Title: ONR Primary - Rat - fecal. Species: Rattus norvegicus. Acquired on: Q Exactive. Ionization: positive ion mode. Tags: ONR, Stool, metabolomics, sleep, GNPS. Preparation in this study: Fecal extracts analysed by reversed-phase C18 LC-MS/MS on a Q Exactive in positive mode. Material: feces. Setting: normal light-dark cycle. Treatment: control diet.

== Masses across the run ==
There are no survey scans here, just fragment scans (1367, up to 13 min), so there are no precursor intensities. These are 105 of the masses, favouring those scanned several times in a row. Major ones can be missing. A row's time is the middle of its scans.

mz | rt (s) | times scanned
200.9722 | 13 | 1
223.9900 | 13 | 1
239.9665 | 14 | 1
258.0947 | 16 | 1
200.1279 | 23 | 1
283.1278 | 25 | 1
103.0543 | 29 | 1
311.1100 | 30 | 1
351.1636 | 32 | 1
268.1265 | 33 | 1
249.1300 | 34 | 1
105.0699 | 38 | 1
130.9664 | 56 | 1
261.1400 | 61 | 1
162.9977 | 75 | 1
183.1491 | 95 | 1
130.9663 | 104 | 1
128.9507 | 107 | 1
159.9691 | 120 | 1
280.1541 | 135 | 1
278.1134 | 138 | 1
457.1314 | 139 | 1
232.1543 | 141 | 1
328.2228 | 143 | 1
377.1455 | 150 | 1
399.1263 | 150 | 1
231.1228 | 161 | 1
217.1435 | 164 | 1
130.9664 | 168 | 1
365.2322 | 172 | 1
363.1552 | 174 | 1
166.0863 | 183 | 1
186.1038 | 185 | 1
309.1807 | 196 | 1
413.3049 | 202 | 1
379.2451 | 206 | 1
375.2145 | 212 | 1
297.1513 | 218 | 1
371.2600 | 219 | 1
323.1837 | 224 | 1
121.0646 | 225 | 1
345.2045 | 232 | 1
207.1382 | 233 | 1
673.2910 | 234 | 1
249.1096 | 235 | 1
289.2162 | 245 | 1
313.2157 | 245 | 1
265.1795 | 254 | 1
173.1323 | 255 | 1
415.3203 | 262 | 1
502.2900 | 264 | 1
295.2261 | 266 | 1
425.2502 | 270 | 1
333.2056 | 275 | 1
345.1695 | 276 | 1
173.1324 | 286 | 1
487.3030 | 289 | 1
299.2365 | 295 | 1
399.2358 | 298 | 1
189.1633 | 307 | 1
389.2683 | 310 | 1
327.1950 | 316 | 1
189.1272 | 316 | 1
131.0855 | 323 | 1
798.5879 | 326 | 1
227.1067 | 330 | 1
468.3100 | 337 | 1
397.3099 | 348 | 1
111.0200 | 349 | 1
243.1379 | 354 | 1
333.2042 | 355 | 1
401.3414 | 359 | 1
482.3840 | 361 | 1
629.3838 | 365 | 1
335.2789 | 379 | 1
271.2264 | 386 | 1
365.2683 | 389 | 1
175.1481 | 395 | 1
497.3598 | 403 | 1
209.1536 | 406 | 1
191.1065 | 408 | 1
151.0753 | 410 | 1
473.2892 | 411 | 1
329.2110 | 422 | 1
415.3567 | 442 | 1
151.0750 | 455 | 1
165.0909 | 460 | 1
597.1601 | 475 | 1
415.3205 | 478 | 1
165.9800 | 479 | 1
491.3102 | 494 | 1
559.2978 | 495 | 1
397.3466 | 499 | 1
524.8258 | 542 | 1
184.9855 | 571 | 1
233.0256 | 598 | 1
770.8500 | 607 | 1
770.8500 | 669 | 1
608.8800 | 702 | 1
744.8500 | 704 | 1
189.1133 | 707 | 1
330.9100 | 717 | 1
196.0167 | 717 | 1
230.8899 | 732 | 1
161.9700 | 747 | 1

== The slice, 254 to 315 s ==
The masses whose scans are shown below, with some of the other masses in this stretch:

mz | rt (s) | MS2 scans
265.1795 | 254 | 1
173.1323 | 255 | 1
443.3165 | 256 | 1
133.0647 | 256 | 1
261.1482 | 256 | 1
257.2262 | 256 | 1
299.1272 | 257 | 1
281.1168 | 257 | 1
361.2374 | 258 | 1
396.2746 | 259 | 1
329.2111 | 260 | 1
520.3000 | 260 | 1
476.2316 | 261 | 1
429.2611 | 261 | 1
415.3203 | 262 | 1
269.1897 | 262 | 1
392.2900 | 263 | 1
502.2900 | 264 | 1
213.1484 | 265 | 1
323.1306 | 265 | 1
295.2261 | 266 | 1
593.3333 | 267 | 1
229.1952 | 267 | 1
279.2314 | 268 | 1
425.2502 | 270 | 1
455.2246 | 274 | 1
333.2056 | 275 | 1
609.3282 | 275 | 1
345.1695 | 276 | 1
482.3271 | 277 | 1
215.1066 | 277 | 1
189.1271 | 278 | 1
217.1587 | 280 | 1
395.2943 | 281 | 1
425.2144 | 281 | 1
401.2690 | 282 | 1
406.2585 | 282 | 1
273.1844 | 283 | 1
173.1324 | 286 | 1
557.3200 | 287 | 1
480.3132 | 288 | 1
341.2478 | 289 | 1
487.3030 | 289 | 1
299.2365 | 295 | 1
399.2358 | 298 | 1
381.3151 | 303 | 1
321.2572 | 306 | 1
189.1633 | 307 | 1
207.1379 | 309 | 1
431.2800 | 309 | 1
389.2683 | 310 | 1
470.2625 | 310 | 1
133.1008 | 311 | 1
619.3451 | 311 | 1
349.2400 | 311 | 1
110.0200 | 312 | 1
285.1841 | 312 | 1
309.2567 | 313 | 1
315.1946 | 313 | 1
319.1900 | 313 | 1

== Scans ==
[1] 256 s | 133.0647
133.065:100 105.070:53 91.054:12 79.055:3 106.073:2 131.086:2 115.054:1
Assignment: The ion is C9H9O+. Confidence 1.00.
Fragment ions:
133.065: C9H9O+ (precursor)
105.070: C8H9+ (loss of CO)
91.054: C7H7+ (loss of C2H2O)
79.055: C6H7+ (loss of C3H2O)

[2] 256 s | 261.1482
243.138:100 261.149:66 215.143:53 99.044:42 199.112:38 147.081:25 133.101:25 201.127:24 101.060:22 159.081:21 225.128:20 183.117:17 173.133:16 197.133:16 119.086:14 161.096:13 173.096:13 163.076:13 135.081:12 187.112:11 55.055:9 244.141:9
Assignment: The ion is C16H21O3+. Confidence 1.00.
Fragment ions:
261.149: C16H21O3+ (precursor)
243.138: C16H19O2+ (loss of H2O)
225.128: C16H17O+ (loss of 2 H2O)
215.143: C15H19O+ (loss of CH2O2)
201.127: C14H17O+ (loss of C2H4O2)
199.112: C14H15O+ (loss of C2H6O2)
197.133: C15H17+ (loss of CH2O2 + H2O)
187.112: C13H15O+ (loss of C3H6O2)
183.117: C14H15+ (loss of C2H6O3)
173.133: C13H17+ (loss of C3H4O3)
173.096: C12H13O+ (loss of C4H8O2)
163.076: C10H11O2+ (loss of C6H10O)
161.096: C11H13O+ (loss of C5H8O2)
159.081: C11H11O+ (loss of C5H10O2)
147.081: C10H11O+ (loss of C6H10O2)
135.081: C9H11O+ (loss of C7H10O2)
133.101: C10H13+ (loss of C6H8O3)
119.086: C9H11+ (loss of C7H10O3)
101.060: C5H9O2+ (loss of C11H12O)
99.044: C5H7O2+ (loss of C11H14O)
55.055: C4H7+

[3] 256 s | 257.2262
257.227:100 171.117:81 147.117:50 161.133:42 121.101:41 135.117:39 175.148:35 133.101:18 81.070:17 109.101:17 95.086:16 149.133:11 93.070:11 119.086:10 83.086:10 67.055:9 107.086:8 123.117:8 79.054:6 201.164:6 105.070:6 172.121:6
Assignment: The ion is C19H29+. Confidence 0.99.
Possible structures (probability):
Androstenol, CC12C=CCC1C1CCC3CC(O)CCC3(C)C1CC2 as [M+H-H2O]+ (0.15)
Androstane-3,17-diol, CC12CCC3C(CCC4CC(O)CCC43C)C1CCC2O as [M+H-2H2O]+ (0.09)
CC12CCCCC1=CCC1C2CCC2(C)C(O)CCC12 as [M+H-H2O]+ (0.04)
CC12CCCC1C1=CC=C3CCCCC3(C)C1CC2 as [M+H]+ (0.04)
none of these (0.68)
Fragment ions:
257.227: C19H29+ (precursor)
201.164: C15H21+ (loss of C4H8)
175.148: C13H19+ (loss of C6H10)
171.117: C13H15+ (loss of C6H14)
161.133: C12H17+ (loss of C7H12)
149.133: C11H17+ (loss of C8H12)
147.117: C11H15+ (loss of C8H14)
135.117: C10H15+ (loss of C9H14)
133.101: C10H13+ (loss of C9H16)
123.117: C9H15+ (loss of C10H14)
121.101: C9H13+ (loss of C10H16)
119.086: C9H11+ (loss of C10H18)
109.101: C8H13+ (loss of C11H16)
107.086: C8H11+ (loss of C11H18)
105.070: C8H9+ (loss of C11H20)
95.086: C7H11+ (loss of C12H18)
93.070: C7H9+ (loss of C12H20)
83.086: C6H11+ (loss of C13H18)
81.070: C6H9+ (loss of C13H20)
79.054: C6H7+ (loss of C13H22)
67.055: C5H7+ (loss of C14H22)

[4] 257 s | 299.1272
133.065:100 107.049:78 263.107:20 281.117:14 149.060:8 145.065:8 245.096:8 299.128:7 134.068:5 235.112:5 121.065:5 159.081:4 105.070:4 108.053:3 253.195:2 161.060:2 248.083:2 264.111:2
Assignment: [M+H]+ of Enterolactone (C18H18O4); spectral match. O=C1OCC(Cc2cccc(O)c2)C1Cc1cccc(O)c1. Compound class: Lignans, neolignans and related compounds > Furanoid lignans.
Fragment ions:
299.128: C18H19O4+ (precursor)
281.117: C18H17O3+ (loss of H2O)
263.107: C18H15O2+ (loss of 2 H2O)
245.096: C18H13O+ (loss of 3 H2O)
235.112: C17H15O+ (loss of CH2O2 + H2O)
161.060: C10H9O2+ (loss of C8H10O2)
159.081: C11H11O+ (loss of C7H8O3)
149.060: C9H9O2+ (loss of C9H10O2)
145.065: C10H9O+ (loss of C8H10O3)
133.065: C9H9O+ (loss of C9H10O3)
121.065: C8H9O+ (loss of C10H10O3)
107.049: C7H7O+ (loss of C11H12O3)
105.070: C8H9+ (loss of C10H10O4)

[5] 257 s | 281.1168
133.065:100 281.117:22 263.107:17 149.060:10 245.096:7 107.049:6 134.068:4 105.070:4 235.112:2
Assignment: Appears at about the same time as scan 4, and together they fit one molecule, C18H18O4, as [M+H]+ there and [M+H-H2O]+ here. So this ion is probably C18H17O3+.
Fragment ions:
281.117: C18H17O3+ (precursor)
263.107: C18H15O2+ (loss of H2O)
245.096: C18H13O+ (loss of 2 H2O)
149.060: C9H9O2+ (loss of C9H8O)
133.065: C9H9O+ (loss of C9H8O2)
107.049: C7H7O+ (loss of C11H10O2)

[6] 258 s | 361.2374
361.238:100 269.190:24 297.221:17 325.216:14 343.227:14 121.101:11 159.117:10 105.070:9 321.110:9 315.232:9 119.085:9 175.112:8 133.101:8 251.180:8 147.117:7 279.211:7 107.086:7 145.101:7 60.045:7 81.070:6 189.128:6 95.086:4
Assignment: The ion is C22H33O4+. Confidence 1.00.
Fragment ions:
361.238: C22H33O4+ (precursor)
343.227: C22H31O3+ (loss of H2O)
325.216: C22H29O2+ (loss of 2 H2O)
315.232: C21H31O2+ (loss of CH2O2)
297.221: C21H29O+ (loss of CH2O2 + H2O)
279.211: C21H27+
269.190: C19H25O+ (loss of C3H8O3)
251.180: C19H23+
189.128: C13H17O+ (loss of C9H16O3)
175.112: C12H15O+ (loss of C10H18O3)
159.117: C12H15+
147.117: C11H15+
145.101: C11H13+
133.101: C10H13+
121.101: C9H13+
119.085: C9H11+
107.086: C8H11+
105.070: C8H9+
95.086: C7H11+
81.070: C6H9+

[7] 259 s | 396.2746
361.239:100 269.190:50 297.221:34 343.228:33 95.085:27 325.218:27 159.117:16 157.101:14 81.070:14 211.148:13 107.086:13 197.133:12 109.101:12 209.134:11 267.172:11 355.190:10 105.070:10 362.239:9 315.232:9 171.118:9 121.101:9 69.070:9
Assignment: Likely formula C22H34O5 ([M+NH4]+, ion C22H38NO5+). Confidence 0.96. Class: Steroids and steroid derivatives.
Fragment ions:
361.239: C22H33O4+ (loss of H2O + NH3)
343.228: C22H31O3+ (loss of 2 H2O + NH3)
325.218: C22H29O2+
315.232: C21H31O2+
297.221: C21H29O+
269.190: C19H25O+
211.148: C16H19+
209.134: C16H17+
197.133: C15H17+
171.118: C13H15+
159.117: C12H15+
157.101: C12H13+
121.101: C9H13+
109.101: C8H13+
107.086: C8H11+
105.070: C8H9+
95.085: C7H11+
81.070: C6H9+
69.070: C5H9+

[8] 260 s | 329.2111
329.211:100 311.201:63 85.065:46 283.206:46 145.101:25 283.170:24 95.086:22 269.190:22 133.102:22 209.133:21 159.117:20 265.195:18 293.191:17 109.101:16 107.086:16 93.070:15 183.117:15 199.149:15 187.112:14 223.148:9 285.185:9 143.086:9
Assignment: The ion is C21H29O3+. Confidence 1.00.
Fragment ions:
329.211: C21H29O3+ (precursor)
311.201: C21H27O2+ (loss of H2O)
293.191: C21H25O+ (loss of 2 H2O)
285.185: C19H25O2+ (loss of C2H4O)
283.206: C20H27O+ (loss of CH2O2)
283.170: C19H23O2+ (loss of C2H6O)
269.190: C19H25O+ (loss of C2H4O2)
265.195: C20H25+ (loss of CH2O2 + H2O)
223.148: C17H19+ (loss of C4H10O3)
209.133: C16H17+ (loss of C5H12O3)
199.149: C15H19+ (loss of C6H10O3)
187.112: C13H15O+ (loss of C8H14O2)
183.117: C14H15+ (loss of C7H14O3)
159.117: C12H15+ (loss of C9H14O3)
145.101: C11H13+ (loss of C10H16O3)
143.086: C11H11+ (loss of C10H18O3)
133.102: C10H13+ (loss of C11H16O3)
109.101: C8H13+
107.086: C8H11+
95.086: C7H11+
93.070: C7H9+
85.065: C5H9O+

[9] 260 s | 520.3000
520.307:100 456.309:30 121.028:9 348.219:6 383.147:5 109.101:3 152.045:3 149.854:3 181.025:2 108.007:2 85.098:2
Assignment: By mass alone: 152.045 C6H6N3O2+, 109.101 C8H13+. No confident formula. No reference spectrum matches.

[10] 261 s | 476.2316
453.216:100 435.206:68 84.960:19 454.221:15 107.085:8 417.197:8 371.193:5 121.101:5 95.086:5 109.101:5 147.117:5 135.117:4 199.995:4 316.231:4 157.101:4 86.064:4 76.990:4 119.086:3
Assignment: By mass alone: 121.101 C9H13+, 107.085 C8H11+. No confident formula. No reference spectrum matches.

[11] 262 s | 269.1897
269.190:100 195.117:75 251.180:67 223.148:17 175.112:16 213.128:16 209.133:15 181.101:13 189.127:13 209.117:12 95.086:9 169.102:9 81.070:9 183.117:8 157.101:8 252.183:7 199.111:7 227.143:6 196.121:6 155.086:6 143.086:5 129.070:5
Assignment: The ion is C19H25O+. Confidence 1.00.
Fragment ions:
269.190: C19H25O+ (precursor)
251.180: C19H23+ (loss of H2O)
227.143: C16H19O+ (loss of C3H6)
223.148: C17H19+ (loss of C2H6O)
213.128: C15H17O+ (loss of C4H8)
209.133: C16H17+ (loss of C3H8O)
199.111: C14H15O+ (loss of C5H10)
195.117: C15H15+ (loss of C4H10O)
189.127: C13H17O+ (loss of C6H8)
183.117: C14H15+ (loss of C5H10O)
181.101: C14H13+ (loss of C5H12O)
175.112: C12H15O+ (loss of C7H10)
169.102: C13H13+ (loss of C6H12O)
157.101: C12H13+ (loss of C7H12O)
155.086: C12H11+ (loss of C7H14O)
143.086: C11H11+ (loss of C8H14O)
129.070: C10H9+ (loss of C9H16O)
95.086: C7H11+ (loss of C12H14O)
81.070: C6H9+ (loss of C13H16O)

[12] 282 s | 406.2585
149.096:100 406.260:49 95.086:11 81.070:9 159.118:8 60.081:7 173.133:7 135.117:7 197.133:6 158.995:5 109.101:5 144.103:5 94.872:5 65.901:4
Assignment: Best ion formula, uncertain: C23H36NO5+. Confidence 0.59.
Fragment ions:
406.260: C23H36NO5+ (precursor)
197.133: C15H17+
173.133: C13H17+
159.118: C12H15+
149.096: C10H13O+
144.103: C7H14NO2+
135.117: C10H15+
109.101: C8H13+
95.086: C7H11+
81.070: C6H9+
60.081: C3H10N+

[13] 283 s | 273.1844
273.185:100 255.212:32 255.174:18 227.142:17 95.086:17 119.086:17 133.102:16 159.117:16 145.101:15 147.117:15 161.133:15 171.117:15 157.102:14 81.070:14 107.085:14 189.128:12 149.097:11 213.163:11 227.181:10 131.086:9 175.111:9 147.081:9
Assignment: The ion is C18H25O2+. Confidence 0.98.
Fragment ions:
273.185: C18H25O2+ (precursor)
255.174: C18H23O+ (loss of H2O)
227.181: C17H23+ (loss of CH2O2)
227.142: C16H19O+ (loss of C2H6O)
189.128: C13H17O+ (loss of C5H8O)
175.111: C12H15O+ (loss of C6H10O)
171.117: C13H15+ (loss of C5H10O2)
161.133: C12H17+ (loss of C6H8O2)
159.117: C12H15+ (loss of C6H10O2)
157.102: C12H13+ (loss of C6H12O2)
149.097: C10H13O+ (loss of C8H12O)
147.117: C11H15+ (loss of C7H10O2)
147.081: C10H11O+ (loss of C8H14O)
145.101: C11H13+ (loss of C7H12O2)
133.102: C10H13+ (loss of C8H12O2)
131.086: C10H11+ (loss of C8H14O2)
119.086: C9H11+ (loss of C9H14O2)
107.085: C8H11+ (loss of C10H14O2)
95.086: C7H11+ (loss of C11H14O2)
81.070: C6H9+ (loss of C12H16O2)

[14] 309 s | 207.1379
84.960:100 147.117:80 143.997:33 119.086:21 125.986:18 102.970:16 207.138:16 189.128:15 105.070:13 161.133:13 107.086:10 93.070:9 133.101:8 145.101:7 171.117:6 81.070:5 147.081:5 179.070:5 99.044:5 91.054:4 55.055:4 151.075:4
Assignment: The ion is C13H19O2+.

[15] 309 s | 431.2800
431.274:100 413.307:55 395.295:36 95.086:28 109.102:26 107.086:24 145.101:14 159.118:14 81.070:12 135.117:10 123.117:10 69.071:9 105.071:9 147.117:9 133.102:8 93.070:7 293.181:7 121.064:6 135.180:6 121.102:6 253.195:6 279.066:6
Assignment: By mass alone: 159.118 C12H15+, 147.117 C11H15+, 145.101 C11H13+, 135.117 C10H15+, 133.102 C10H13+, 123.117 C9H15+, 121.102 C9H13+, 109.102 C8H13+, 107.086 C8H11+, 95.086 C7H11+, 93.070 C7H9+, 81.070 C6H9+, 69.071 C5H9+. No confident formula. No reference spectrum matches.

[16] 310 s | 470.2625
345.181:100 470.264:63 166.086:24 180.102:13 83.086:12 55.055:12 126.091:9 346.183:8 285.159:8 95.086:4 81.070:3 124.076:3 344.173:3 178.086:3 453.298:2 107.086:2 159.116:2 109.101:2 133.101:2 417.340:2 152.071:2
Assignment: By mass alone: 126.091 C7H12NO+, 83.086 C6H11+, 55.055 C4H7+. No confident formula. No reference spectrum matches.

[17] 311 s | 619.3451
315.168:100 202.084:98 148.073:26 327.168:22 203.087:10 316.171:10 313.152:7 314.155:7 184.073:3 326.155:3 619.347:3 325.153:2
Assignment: Likely Stercobilinogen, CCC1C(=O)NC(Cc2[nH]c(Cc3[nH]c(CC4NC(=O)C(C)C4CC)c(C)c3CCC(=O)O)c(CCC(=O)O)c2C)C1C (C33H48N4O6, [M+Na]+). Confidence 0.77.
Possible structures for C33H48N4O6 [M+Na]+ (probability):
Stercobilinogen, CCC1C(=O)NC(Cc2[nH]c(Cc3[nH]c(CC4NC(=O)C(C)C4CC)c(C)c3CCC(=O)O)c(CCC(=O)O)c2C)C1C (0.77)
none of these (0.23)
Fragment ions:
619.347: C33H48N4NaO6+ (precursor)
314.155: C22H20NO+
202.084: C10H13NNaO2+
148.073: C7H11NNaO+

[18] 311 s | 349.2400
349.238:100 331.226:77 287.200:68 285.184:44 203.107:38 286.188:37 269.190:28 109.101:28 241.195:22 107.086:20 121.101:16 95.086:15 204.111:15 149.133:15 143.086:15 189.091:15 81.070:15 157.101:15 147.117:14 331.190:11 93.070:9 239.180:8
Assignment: Best ion formula, uncertain: C21H33O4+. Confidence 0.80.
Fragment ions:
349.238: C21H33O4+ (precursor)
331.226: C21H31O3+ (loss of H2O)
287.200: C19H27O2+ (loss of C2H6O2)
285.184: C19H25O2+
269.190: C19H25O+
241.195: C18H25+ (loss of C3H8O4)
239.180: C18H23+
203.107: C13H15O2+ (loss of C8H18O2)
189.091: C12H13O2+ (loss of C9H20O2)
157.101: C12H13+ (loss of C9H20O4)
149.133: C11H17+
147.117: C11H15+
143.086: C11H11+
121.101: C9H13+
109.101: C8H13+
107.086: C8H11+
95.086: C7H11+
93.070: C7H9+
81.070: C6H9+

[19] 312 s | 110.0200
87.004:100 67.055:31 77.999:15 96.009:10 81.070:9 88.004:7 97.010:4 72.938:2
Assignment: No confident formula. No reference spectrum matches.

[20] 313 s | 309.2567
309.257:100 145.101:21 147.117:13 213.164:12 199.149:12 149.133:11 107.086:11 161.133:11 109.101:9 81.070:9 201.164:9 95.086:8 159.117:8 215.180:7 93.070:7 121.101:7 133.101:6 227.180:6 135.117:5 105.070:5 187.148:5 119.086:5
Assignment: Best ion formula, uncertain: C23H33+. A better scan would help confirm this. Confidence 0.78.
Fragment ions:
309.257: C23H33+ (precursor)
227.180: C17H23+ (loss of C6H10)
215.180: C16H23+ (loss of C7H10)
213.164: C16H21+ (loss of C7H12)
201.164: C15H21+ (loss of C8H12)
199.149: C15H19+ (loss of C8H14)
187.148: C14H19+ (loss of C9H14)
161.133: C12H17+ (loss of C11H16)
159.117: C12H15+ (loss of C11H18)
149.133: C11H17+ (loss of C12H16)
147.117: C11H15+ (loss of C12H18)
145.101: C11H13+ (loss of C12H20)
135.117: C10H15+ (loss of C13H18)
133.101: C10H13+ (loss of C13H20)
121.101: C9H13+ (loss of C14H20)
119.086: C9H11+ (loss of C14H22)
109.101: C8H13+
107.086: C8H11+
105.070: C8H9+
95.086: C7H11+
93.070: C7H9+
81.070: C6H9+

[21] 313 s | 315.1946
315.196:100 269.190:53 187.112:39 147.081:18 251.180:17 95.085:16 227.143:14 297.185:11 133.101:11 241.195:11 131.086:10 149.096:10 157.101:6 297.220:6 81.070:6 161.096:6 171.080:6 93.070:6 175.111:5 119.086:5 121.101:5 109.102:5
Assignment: Tentatively CC(C)c1ccc2c(c1)C(=O)CC1C(C)(C(=O)O)CCCC21C or a related isomer (C20H26O3, [M+H]+). Confidence 0.57. Class: Prenol lipids.
Possible structures for C20H26O3 [M+H]+ (probability):
CC(C)c1ccc2c(c1)C(=O)CC1C(C)(C(=O)O)CCCC21C (0.46)
CC(C)c1ccc2c(c1)C(=O)CC1C(C)(OC=O)CCCC21C (0.08)
12-Oxograndiflorenic acid, C=C1CC23CCC4C(C)(C(=O)O)CCCC4(C)C2=CC(=O)C1C3 (0.06)
CC(C)c1ccc2c(c1)CC(=O)C1C(C)(C(=O)O)CCCC21C (0.05)
CC(C)c1ccc2c(c1)C(=O)CC1(C)C(C(=O)O)CCCC21C (0.04)
none of these (0.31)
Fragment ions:
315.196: C20H27O3+ (precursor)
297.185: C20H25O2+ (loss of H2O)
269.190: C19H25O+ (loss of CH2O2)
251.180: C19H23+ (loss of CH2O2 + H2O)
241.195: C18H25+ (loss of C2H2O3)
227.143: C16H19O+ (loss of C4H8O2)
187.112: C13H15O+ (loss of C7H12O2)
175.111: C12H15O+ (loss of C8H12O2)
171.080: C12H11O+ (loss of C8H16O2)
161.096: C11H13O+ (loss of C9H14O2)
157.101: C12H13+ (loss of C8H14O3)
149.096: C10H13O+ (loss of C10H14O2)
147.081: C10H11O+ (loss of C10H16O2)
133.101: C10H13+ (loss of C10H14O3)
131.086: C10H11+ (loss of C10H16O3)
121.101: C9H13+ (loss of C11H14O3)
119.086: C9H11+ (loss of C11H16O3)
109.102: C8H13+
95.085: C7H11+
93.070: C7H9+
81.070: C6H9+

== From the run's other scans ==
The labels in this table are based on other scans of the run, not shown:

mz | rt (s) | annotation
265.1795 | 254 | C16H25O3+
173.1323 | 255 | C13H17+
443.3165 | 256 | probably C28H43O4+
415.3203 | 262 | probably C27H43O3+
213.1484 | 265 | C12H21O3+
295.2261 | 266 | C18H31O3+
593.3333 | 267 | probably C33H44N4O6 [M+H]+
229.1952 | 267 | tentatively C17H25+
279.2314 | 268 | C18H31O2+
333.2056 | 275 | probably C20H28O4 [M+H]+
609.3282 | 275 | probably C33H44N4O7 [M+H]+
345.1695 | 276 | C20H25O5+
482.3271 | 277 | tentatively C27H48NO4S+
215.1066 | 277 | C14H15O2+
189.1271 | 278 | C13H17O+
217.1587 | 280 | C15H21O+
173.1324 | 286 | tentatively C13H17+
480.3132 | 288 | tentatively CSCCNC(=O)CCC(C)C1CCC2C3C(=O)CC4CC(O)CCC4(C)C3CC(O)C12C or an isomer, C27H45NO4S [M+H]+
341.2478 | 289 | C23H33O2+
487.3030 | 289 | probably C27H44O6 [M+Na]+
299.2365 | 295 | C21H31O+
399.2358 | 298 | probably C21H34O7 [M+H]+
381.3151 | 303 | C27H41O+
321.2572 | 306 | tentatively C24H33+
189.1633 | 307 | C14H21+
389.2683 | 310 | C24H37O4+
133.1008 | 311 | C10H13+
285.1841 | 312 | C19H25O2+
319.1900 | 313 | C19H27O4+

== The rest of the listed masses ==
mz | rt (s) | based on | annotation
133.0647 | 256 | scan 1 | C9H9O+
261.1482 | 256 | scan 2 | C16H21O3+
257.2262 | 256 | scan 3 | C19H29+
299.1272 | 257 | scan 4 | putatively Enterolactone, C18H18O4 [M+H]+
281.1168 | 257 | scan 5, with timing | probably [M+H-H2O]+ of the molecule that gives 299.1272 (putatively Enterolactone)
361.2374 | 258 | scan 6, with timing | probably [M+H-H2O]+ of the molecule that gives 396.2746 (C22H34O5)
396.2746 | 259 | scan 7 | probably C22H34O5 [M+NH4]+
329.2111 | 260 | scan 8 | C21H29O3+
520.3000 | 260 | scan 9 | no label
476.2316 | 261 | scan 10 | no label
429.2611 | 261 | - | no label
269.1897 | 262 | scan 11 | C19H25O+
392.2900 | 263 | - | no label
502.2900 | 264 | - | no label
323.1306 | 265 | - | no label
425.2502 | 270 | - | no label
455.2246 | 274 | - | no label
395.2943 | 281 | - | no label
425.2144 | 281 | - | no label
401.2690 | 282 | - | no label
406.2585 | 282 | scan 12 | tentatively C23H36NO5+
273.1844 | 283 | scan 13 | C18H25O2+
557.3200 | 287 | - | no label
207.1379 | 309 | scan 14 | probably C13H19O2+
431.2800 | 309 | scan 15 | no label
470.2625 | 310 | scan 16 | no label
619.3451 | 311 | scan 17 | likely Stercobilinogen, C33H48N4O6 [M+Na]+
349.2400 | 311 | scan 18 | tentatively C21H33O4+
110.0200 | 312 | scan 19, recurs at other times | no label (perhaps background, or a peak's tail)
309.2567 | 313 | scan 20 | tentatively C23H33+
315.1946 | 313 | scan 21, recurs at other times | tentatively CC(C)c1ccc2c(c1)C(=O)CC1C(C)(C(=O)O)CCCC21C or an isomer, C20H26O3 [M+H]+ (perhaps background, or a peak's tail)

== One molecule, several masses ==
- At 257 s, 2 masses probably come from one molecule, putatively Enterolactone (C18H18O4): 299.1272 [M+H]+ and 281.1168 [M+H-H2O]+.
- At 259 s, 2 masses probably come from one molecule, C22H34O5: 396.2746 [M+NH4]+ and 361.2374 [M+H-H2O]+.